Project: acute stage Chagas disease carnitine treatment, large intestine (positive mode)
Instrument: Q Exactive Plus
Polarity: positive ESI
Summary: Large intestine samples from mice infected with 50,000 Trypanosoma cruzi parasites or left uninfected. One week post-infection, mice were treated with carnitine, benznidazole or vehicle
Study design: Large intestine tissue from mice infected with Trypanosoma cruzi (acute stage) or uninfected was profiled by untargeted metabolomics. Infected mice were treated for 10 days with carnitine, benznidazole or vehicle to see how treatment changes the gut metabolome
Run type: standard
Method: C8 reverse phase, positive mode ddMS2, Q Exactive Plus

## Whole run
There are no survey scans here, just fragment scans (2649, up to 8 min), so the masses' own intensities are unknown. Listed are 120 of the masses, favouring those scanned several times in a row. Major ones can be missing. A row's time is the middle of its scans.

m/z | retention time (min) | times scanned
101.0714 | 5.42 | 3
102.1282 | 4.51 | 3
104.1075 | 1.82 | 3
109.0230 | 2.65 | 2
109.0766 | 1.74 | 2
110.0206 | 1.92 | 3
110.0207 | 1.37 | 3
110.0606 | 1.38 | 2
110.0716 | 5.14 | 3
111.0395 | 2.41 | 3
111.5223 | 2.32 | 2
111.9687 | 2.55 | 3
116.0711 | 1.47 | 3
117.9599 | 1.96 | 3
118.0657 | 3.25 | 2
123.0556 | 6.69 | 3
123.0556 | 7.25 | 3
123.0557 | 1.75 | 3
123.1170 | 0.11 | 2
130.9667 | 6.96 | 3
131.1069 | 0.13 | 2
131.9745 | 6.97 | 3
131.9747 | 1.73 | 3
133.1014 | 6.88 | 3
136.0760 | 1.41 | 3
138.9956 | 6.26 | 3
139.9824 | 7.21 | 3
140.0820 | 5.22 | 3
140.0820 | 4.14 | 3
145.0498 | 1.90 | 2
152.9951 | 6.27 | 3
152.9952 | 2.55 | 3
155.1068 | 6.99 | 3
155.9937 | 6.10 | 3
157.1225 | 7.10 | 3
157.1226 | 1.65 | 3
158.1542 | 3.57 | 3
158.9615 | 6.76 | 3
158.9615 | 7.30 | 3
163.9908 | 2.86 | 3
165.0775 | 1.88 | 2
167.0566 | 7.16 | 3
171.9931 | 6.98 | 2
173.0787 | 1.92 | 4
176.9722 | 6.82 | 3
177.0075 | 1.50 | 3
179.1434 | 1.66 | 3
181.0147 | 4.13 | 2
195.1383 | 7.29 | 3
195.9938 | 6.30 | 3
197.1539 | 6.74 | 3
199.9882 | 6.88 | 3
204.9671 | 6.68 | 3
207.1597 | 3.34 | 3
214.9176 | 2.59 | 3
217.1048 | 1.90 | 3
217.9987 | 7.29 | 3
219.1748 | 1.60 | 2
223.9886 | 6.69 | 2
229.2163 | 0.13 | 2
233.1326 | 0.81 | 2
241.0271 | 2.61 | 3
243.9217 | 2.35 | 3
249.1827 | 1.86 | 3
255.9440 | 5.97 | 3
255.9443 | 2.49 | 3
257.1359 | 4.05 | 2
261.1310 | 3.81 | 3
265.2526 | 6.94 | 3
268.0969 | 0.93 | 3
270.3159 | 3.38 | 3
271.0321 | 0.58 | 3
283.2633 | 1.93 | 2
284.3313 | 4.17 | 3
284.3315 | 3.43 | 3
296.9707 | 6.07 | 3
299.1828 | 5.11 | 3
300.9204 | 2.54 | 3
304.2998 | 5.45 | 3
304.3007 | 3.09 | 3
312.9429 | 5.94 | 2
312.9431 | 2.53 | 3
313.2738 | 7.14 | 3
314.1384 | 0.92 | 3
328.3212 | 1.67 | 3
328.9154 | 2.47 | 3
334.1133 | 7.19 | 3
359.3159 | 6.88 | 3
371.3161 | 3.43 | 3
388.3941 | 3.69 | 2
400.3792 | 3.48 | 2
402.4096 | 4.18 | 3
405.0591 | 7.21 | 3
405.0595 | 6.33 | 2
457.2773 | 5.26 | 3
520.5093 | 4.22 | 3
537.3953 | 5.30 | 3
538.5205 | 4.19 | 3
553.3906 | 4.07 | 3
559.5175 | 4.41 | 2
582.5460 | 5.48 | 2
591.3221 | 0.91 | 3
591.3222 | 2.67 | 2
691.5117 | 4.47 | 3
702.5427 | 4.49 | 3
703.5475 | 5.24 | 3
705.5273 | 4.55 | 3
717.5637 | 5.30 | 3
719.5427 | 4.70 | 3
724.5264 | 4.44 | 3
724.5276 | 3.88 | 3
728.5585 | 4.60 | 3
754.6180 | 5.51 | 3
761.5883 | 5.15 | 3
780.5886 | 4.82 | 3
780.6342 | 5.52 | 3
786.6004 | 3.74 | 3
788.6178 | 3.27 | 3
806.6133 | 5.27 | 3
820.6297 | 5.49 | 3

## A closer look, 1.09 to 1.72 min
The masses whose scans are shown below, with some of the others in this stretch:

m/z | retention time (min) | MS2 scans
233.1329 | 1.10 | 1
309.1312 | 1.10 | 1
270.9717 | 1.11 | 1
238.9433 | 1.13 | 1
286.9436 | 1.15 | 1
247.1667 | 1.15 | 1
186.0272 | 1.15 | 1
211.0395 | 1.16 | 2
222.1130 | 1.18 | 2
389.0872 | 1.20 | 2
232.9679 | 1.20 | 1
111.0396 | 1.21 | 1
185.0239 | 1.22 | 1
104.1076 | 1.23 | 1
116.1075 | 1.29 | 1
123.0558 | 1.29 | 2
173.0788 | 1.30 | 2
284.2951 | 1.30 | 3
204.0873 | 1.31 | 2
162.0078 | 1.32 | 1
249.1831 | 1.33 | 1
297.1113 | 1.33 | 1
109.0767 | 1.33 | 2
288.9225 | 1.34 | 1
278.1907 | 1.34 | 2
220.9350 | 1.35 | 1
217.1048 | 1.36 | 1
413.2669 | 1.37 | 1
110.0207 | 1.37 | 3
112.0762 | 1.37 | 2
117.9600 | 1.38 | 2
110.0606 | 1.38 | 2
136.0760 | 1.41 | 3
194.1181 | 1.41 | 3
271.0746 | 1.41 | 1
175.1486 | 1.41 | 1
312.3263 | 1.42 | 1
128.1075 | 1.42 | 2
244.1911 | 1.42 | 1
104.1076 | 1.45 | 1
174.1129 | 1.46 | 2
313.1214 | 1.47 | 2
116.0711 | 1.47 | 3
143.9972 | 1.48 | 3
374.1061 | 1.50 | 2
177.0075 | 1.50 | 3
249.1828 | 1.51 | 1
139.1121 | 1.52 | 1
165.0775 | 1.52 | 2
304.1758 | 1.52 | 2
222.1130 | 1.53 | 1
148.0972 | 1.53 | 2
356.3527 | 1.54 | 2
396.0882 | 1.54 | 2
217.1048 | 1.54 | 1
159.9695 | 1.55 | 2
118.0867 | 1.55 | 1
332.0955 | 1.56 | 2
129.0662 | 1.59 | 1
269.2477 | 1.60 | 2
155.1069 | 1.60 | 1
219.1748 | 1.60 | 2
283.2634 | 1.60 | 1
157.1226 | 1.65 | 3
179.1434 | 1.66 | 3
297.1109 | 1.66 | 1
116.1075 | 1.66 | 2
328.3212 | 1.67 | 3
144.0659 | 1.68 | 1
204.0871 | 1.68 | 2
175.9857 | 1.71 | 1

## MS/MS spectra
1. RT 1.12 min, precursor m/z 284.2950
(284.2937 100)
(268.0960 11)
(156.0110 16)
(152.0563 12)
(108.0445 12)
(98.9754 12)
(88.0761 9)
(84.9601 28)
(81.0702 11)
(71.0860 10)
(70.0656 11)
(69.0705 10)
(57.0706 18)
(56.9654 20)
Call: Tentative composition C18H38NO+.

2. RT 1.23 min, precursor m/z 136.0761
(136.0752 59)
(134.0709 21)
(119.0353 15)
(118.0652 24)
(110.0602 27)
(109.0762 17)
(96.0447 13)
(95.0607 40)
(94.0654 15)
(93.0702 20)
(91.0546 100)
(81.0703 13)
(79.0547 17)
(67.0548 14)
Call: Ion formula C8H10NO+; adduct and structure open. Confidence 0.95.

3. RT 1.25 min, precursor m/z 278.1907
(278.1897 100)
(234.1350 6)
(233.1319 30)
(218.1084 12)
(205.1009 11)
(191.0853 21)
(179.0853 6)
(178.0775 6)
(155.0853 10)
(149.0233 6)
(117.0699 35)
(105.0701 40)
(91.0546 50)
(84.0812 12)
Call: C20H23N, seen as [M+H]+. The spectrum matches Amitriptyline, CN(C)CCC=C1c2ccccc2CCc2ccccc21 (MSI level 2). Compound class: Dibenzocycloheptenes.

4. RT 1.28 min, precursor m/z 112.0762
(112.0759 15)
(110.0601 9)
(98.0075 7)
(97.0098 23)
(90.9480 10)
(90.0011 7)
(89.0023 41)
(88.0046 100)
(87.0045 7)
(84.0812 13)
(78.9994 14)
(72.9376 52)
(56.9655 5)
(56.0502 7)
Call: Tentative composition C6H10NO+. This ion alone may not settle the call. Much of the strong signal is not assigned to this ion.

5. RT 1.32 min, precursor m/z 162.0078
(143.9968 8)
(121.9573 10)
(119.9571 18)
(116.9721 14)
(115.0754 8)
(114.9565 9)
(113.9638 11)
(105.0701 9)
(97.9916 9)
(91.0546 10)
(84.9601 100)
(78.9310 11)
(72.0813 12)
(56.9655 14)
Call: Likely inorganic or metal-containing ion. Confidence 0.80.

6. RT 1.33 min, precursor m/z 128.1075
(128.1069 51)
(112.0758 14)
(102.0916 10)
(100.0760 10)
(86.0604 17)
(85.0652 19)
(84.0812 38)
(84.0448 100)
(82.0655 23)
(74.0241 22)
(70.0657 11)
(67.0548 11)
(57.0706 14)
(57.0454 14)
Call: Ion formula C7H14NO+; adduct and structure open. Confidence 0.98.

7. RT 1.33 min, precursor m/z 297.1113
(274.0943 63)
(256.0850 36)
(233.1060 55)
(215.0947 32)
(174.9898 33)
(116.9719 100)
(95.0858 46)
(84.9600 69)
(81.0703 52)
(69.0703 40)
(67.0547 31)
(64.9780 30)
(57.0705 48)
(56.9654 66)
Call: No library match. No formula scored well. Fragments with one fitting formula: 95.0858 C7H11+, 81.0703 C6H9+, 69.0703 C5H9+, 67.0547 C5H7+, 57.0705 C4H9+.

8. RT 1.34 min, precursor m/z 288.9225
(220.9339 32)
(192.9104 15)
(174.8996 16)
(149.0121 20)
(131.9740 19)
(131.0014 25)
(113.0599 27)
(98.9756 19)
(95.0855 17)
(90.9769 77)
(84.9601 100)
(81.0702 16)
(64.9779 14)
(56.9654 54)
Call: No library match. No formula scored well. Fragments with one fitting formula: 81.0702 C6H9+.

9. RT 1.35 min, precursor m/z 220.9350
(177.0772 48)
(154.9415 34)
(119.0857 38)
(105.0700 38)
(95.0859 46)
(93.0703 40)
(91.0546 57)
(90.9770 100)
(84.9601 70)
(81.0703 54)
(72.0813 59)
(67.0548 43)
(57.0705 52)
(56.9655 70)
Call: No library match. No formula scored well.

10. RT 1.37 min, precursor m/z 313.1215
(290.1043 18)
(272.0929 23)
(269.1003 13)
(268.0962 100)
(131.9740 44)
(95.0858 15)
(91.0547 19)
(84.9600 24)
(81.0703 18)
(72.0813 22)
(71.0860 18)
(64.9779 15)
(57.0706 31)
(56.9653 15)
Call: Tentative composition C14H21N2O4S+. The call may need more than this one scan.

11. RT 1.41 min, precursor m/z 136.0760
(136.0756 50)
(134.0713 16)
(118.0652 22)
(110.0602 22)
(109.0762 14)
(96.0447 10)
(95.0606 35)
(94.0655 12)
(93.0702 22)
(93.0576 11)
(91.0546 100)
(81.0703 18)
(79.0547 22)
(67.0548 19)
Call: Ion formula C8H10NO+; adduct and structure open. Confidence 0.95.

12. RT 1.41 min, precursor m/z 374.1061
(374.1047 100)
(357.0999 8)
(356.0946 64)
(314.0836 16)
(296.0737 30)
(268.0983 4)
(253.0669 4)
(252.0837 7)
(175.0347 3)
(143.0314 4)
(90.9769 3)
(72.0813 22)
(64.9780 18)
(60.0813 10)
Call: C13H21NNaO10+; most likely C13H21NO10 as [M+Na]+. No structure assigned. Confidence 0.90.
Ranked candidates for C13H21NO10 [M+Na]+: N-Acetyl-9-O-acetylneuraminic acid, CC(=O)NC1C(O)CC(O)(C(=O)O)OC1C(O)C(O)COC(C)=O (0.21) | CC(=O)NC1C(OC(C)=O)CC(O)(C(=O)O)OC1C(O)C(O)CO (0.18) | 7-O-Acetyl-N-acetylneuraminic acid, CC(=O)NC1C(O)CC(O)(C(=O)O)OC1C(OC(C)=O)C(O)CO (0.11) | CC(=O)N(C(C)=O)C1C(O)CC(O)(C(=O)O)OC1C(O)C(O)CO (0.04) | none of these (0.46)

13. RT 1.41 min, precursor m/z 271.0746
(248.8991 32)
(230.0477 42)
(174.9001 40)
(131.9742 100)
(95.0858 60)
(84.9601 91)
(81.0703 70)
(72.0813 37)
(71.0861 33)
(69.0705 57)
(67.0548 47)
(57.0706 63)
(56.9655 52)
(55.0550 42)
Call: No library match. No formula scored well. Fragments with one fitting formula: 95.0858 C7H11+, 81.0703 C6H9+, 69.0705 C5H9+, 67.0548 C5H7+, 57.0706 C4H9+.

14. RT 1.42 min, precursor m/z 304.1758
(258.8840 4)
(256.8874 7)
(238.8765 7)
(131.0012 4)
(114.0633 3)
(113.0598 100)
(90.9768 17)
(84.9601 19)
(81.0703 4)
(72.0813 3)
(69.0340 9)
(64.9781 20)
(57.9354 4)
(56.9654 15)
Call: C14H26NO6+; most likely C14H22O6 as [M+NH4]+. No structure assigned. Confidence 0.94.
Ranked candidates for C14H22O6 [M+NH4]+: C=C(C)C(=O)OCCOCCOCCOC(=O)C(=C)C (0.47) | none of these (0.53)

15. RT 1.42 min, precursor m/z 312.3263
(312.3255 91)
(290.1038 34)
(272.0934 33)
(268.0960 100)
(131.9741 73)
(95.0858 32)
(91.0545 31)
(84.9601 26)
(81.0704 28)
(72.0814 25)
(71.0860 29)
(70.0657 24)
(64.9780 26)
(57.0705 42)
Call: Tentative composition C20H42NO+. The call may need more than this one scan.

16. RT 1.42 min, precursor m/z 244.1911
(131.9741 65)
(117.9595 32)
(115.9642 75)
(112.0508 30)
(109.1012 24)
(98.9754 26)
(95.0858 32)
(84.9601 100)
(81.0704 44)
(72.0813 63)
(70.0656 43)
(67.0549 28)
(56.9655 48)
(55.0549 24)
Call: Tentative composition C13H26NO3+. Much of the strong signal is not assigned to this ion.

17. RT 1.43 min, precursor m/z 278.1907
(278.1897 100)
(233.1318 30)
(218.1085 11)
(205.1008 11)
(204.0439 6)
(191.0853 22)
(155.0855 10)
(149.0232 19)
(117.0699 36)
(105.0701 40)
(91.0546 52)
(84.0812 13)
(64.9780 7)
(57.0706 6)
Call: Ion formula C20H24N+; adduct and structure open. Confidence 1.00. Class: Dibenzocycloheptenes.

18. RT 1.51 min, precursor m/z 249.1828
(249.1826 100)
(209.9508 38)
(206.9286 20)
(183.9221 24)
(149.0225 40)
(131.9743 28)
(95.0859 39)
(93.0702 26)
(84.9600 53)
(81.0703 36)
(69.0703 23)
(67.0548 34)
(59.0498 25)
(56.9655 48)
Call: Ion formula C14H26NaO2+; adduct and structure open. This ion alone may not settle the call.

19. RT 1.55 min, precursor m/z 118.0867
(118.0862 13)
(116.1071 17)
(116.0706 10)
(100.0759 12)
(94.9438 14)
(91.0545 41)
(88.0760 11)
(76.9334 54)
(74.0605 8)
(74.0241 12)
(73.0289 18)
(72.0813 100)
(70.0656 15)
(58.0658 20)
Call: Ion formula C5H12NO2+; adduct and structure open. Confidence 0.98.

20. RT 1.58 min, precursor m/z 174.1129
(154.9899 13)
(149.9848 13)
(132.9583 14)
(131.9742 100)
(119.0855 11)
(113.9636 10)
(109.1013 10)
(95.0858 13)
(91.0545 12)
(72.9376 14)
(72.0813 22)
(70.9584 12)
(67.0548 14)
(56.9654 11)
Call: C8H16NO3+; most likely C8H15NO3 as [M+H]+. No structure assigned. Much of the strong signal is not assigned to this ion.

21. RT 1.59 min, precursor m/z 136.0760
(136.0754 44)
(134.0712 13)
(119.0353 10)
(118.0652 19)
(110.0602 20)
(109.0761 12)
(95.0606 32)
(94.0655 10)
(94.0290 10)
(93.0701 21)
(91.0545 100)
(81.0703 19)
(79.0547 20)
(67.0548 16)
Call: Ion formula C8H10NO+; adduct and structure open. Confidence 0.95.

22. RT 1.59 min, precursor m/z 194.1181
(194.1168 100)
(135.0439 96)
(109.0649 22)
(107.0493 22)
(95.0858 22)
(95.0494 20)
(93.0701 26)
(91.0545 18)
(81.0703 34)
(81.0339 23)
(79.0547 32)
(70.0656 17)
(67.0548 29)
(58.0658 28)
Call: Ion formula C11H16NO2+; adduct and structure open. Confidence 0.98.

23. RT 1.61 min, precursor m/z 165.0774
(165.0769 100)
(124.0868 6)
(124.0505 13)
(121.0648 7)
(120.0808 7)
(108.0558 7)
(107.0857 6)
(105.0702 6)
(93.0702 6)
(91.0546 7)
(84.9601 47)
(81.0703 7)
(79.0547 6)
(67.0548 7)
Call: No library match. No formula scored well. Fragments with one fitting formula: 124.0505 C5H6N3O+, 121.0648 C8H9O+, 120.0808 C8H10N+, 108.0558 C5H6N3+, 91.0546 C7H7+.

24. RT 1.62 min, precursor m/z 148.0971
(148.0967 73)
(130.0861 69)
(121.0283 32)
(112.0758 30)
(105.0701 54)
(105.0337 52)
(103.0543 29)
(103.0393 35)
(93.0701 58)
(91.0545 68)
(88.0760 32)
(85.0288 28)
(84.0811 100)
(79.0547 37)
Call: Ion formula C6H14NO3+; adduct and structure open.

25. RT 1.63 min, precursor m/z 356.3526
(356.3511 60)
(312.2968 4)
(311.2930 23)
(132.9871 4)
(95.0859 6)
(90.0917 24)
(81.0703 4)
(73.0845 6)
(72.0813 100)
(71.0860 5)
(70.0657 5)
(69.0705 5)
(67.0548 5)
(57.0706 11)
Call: C22H46NO2+; most likely C22H45NO2 as [M+H]+. No structure assigned. Confidence 0.96. Class: Fatty Acyls.
Ranked candidates for C22H45NO2 [M+H]+: 2-(dimethylamino)ethyl octadecanoate, CCCCCCCCCCCCCCCCCC(=O)OCCN(C)C (0.18) | 1-(dimethylamino)ethyl octadecanoate, CCCCCCCCCCCCCCCCCC(=O)OC(C)N(C)C (0.04) | none of these (0.78)

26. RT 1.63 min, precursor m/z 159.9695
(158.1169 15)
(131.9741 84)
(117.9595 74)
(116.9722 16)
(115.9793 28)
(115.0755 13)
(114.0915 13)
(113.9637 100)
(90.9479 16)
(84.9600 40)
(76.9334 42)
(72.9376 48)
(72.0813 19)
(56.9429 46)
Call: Likely inorganic or metal-containing ion. Confidence 0.65.

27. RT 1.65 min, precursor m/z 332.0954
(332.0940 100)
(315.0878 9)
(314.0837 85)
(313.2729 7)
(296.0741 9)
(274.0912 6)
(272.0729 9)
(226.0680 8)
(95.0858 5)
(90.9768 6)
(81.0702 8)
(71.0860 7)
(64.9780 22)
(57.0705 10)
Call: Tentatively N-acetylneuraminate, CC(=O)NC1C(O)CC(O)(C(=O)O)OC1C(O)C(O)CO or a related isomer (C11H19NO9, [M+Na]+). Confidence 0.59.
Ranked candidates for C11H19NO9 [M+Na]+: N-acetylneuraminate, CC(=O)NC1C(O)CC(O)(C(=O)O)OC1C(O)C(O)CO (0.19) | CC(=O)NC(C(O)C(O)CO)C1OC(O)(C(=O)O)CC1O (0.16) | Aceneuramic acid, CC(=O)NC(C(O)CC(=O)C(=O)O)C(O)C(O)C(O)CO (0.06) | CC(=O)NC(O)(CC(=O)C(=O)O)CC(O)C(O)C(O)CO (0.05) | none of these (0.54)

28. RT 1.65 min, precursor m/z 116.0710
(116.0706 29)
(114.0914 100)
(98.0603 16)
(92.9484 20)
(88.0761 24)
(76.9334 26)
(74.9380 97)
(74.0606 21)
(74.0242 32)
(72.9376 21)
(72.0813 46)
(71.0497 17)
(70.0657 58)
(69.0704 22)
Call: C5H10NO2+; most likely C5H9NO2 as [M+H]+. No structure assigned.

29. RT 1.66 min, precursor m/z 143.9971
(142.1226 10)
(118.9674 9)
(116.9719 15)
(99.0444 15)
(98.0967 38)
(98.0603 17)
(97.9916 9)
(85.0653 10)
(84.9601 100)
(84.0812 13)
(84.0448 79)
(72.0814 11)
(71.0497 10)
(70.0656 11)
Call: Likely inorganic or metal-containing ion. This scan alone may not settle the call. Confidence 0.78.

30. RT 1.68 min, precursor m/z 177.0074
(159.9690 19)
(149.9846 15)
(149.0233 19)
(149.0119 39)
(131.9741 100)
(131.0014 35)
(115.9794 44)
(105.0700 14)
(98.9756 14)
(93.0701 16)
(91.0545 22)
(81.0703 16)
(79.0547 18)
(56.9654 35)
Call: Likely metal adduct ion. Confidence 0.60.

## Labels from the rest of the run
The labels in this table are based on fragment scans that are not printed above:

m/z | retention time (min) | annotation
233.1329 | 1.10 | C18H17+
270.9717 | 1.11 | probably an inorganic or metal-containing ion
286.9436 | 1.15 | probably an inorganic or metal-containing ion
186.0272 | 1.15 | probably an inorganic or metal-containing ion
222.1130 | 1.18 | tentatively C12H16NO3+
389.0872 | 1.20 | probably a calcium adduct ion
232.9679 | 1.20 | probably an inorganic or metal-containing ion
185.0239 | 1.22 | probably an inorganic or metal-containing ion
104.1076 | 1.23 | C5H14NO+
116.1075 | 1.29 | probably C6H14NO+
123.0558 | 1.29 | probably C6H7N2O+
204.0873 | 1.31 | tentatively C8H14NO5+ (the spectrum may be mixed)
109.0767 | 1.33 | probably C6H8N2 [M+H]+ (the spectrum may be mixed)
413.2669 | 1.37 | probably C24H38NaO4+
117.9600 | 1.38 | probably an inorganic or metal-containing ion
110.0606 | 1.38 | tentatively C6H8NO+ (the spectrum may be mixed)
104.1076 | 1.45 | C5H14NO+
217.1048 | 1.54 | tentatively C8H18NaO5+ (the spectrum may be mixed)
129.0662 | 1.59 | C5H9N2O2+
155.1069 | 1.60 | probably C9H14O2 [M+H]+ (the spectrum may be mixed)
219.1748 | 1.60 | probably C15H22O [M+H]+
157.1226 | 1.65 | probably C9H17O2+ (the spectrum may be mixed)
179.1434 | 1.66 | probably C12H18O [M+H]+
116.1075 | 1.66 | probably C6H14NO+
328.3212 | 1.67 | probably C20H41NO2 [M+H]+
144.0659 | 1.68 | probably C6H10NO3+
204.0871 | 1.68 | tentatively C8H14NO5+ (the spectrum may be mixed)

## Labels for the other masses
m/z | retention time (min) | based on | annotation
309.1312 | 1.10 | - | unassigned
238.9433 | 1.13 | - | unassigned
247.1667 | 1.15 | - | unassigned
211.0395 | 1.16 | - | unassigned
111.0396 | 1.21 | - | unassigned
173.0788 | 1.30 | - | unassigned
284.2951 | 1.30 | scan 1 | tentatively C18H38NO+
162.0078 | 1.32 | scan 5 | probably an inorganic or metal-containing ion
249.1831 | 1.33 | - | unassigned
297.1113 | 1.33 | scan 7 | unassigned
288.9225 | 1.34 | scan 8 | unassigned
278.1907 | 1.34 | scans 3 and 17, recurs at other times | putatively Amitriptyline, C20H23N [M+H]+ (perhaps background, or a peak's tail)
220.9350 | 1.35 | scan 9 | unassigned
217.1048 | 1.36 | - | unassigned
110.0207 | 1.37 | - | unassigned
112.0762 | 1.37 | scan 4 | tentatively C6H10NO+ (the spectrum may be mixed)
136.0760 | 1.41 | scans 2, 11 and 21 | C8H10NO+
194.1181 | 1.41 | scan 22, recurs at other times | C11H16NO2+ (perhaps background, or a peak's tail)
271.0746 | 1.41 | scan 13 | unassigned
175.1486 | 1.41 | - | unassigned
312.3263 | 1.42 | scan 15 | tentatively C20H42NO+
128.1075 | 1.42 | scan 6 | C7H14NO+
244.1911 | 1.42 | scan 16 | tentatively C13H26NO3+ (the spectrum may be mixed)
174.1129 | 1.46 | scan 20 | probably C8H15NO3 [M+H]+ (the spectrum may be mixed)
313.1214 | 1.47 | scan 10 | tentatively C14H21N2O4S+
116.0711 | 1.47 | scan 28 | probably C5H9NO2 [M+H]+
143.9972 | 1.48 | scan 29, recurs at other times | probably an inorganic or metal-containing ion (perhaps background, or a peak's tail)
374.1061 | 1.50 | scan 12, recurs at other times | probably C13H21NO10 [M+Na]+ (perhaps background, or a peak's tail)
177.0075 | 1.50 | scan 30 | probably a metal adduct ion
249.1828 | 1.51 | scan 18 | probably C14H26NaO2+
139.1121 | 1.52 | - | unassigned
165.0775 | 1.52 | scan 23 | unassigned
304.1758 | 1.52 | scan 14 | probably C14H22O6 [M+NH4]+
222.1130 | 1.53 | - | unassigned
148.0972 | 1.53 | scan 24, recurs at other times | probably C6H14NO3+ (perhaps background, or a peak's tail)
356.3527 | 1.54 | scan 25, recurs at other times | probably C22H45NO2 [M+H]+ (perhaps background, or a peak's tail)
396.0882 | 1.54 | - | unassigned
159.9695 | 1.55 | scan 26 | probably an inorganic or metal-containing ion
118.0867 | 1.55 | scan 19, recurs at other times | C5H12NO2+ (perhaps background, or a peak's tail)
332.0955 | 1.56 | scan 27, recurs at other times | tentatively N-acetylneuraminate or an isomer, C11H19NO9 [M+Na]+ (perhaps background, or a peak's tail)
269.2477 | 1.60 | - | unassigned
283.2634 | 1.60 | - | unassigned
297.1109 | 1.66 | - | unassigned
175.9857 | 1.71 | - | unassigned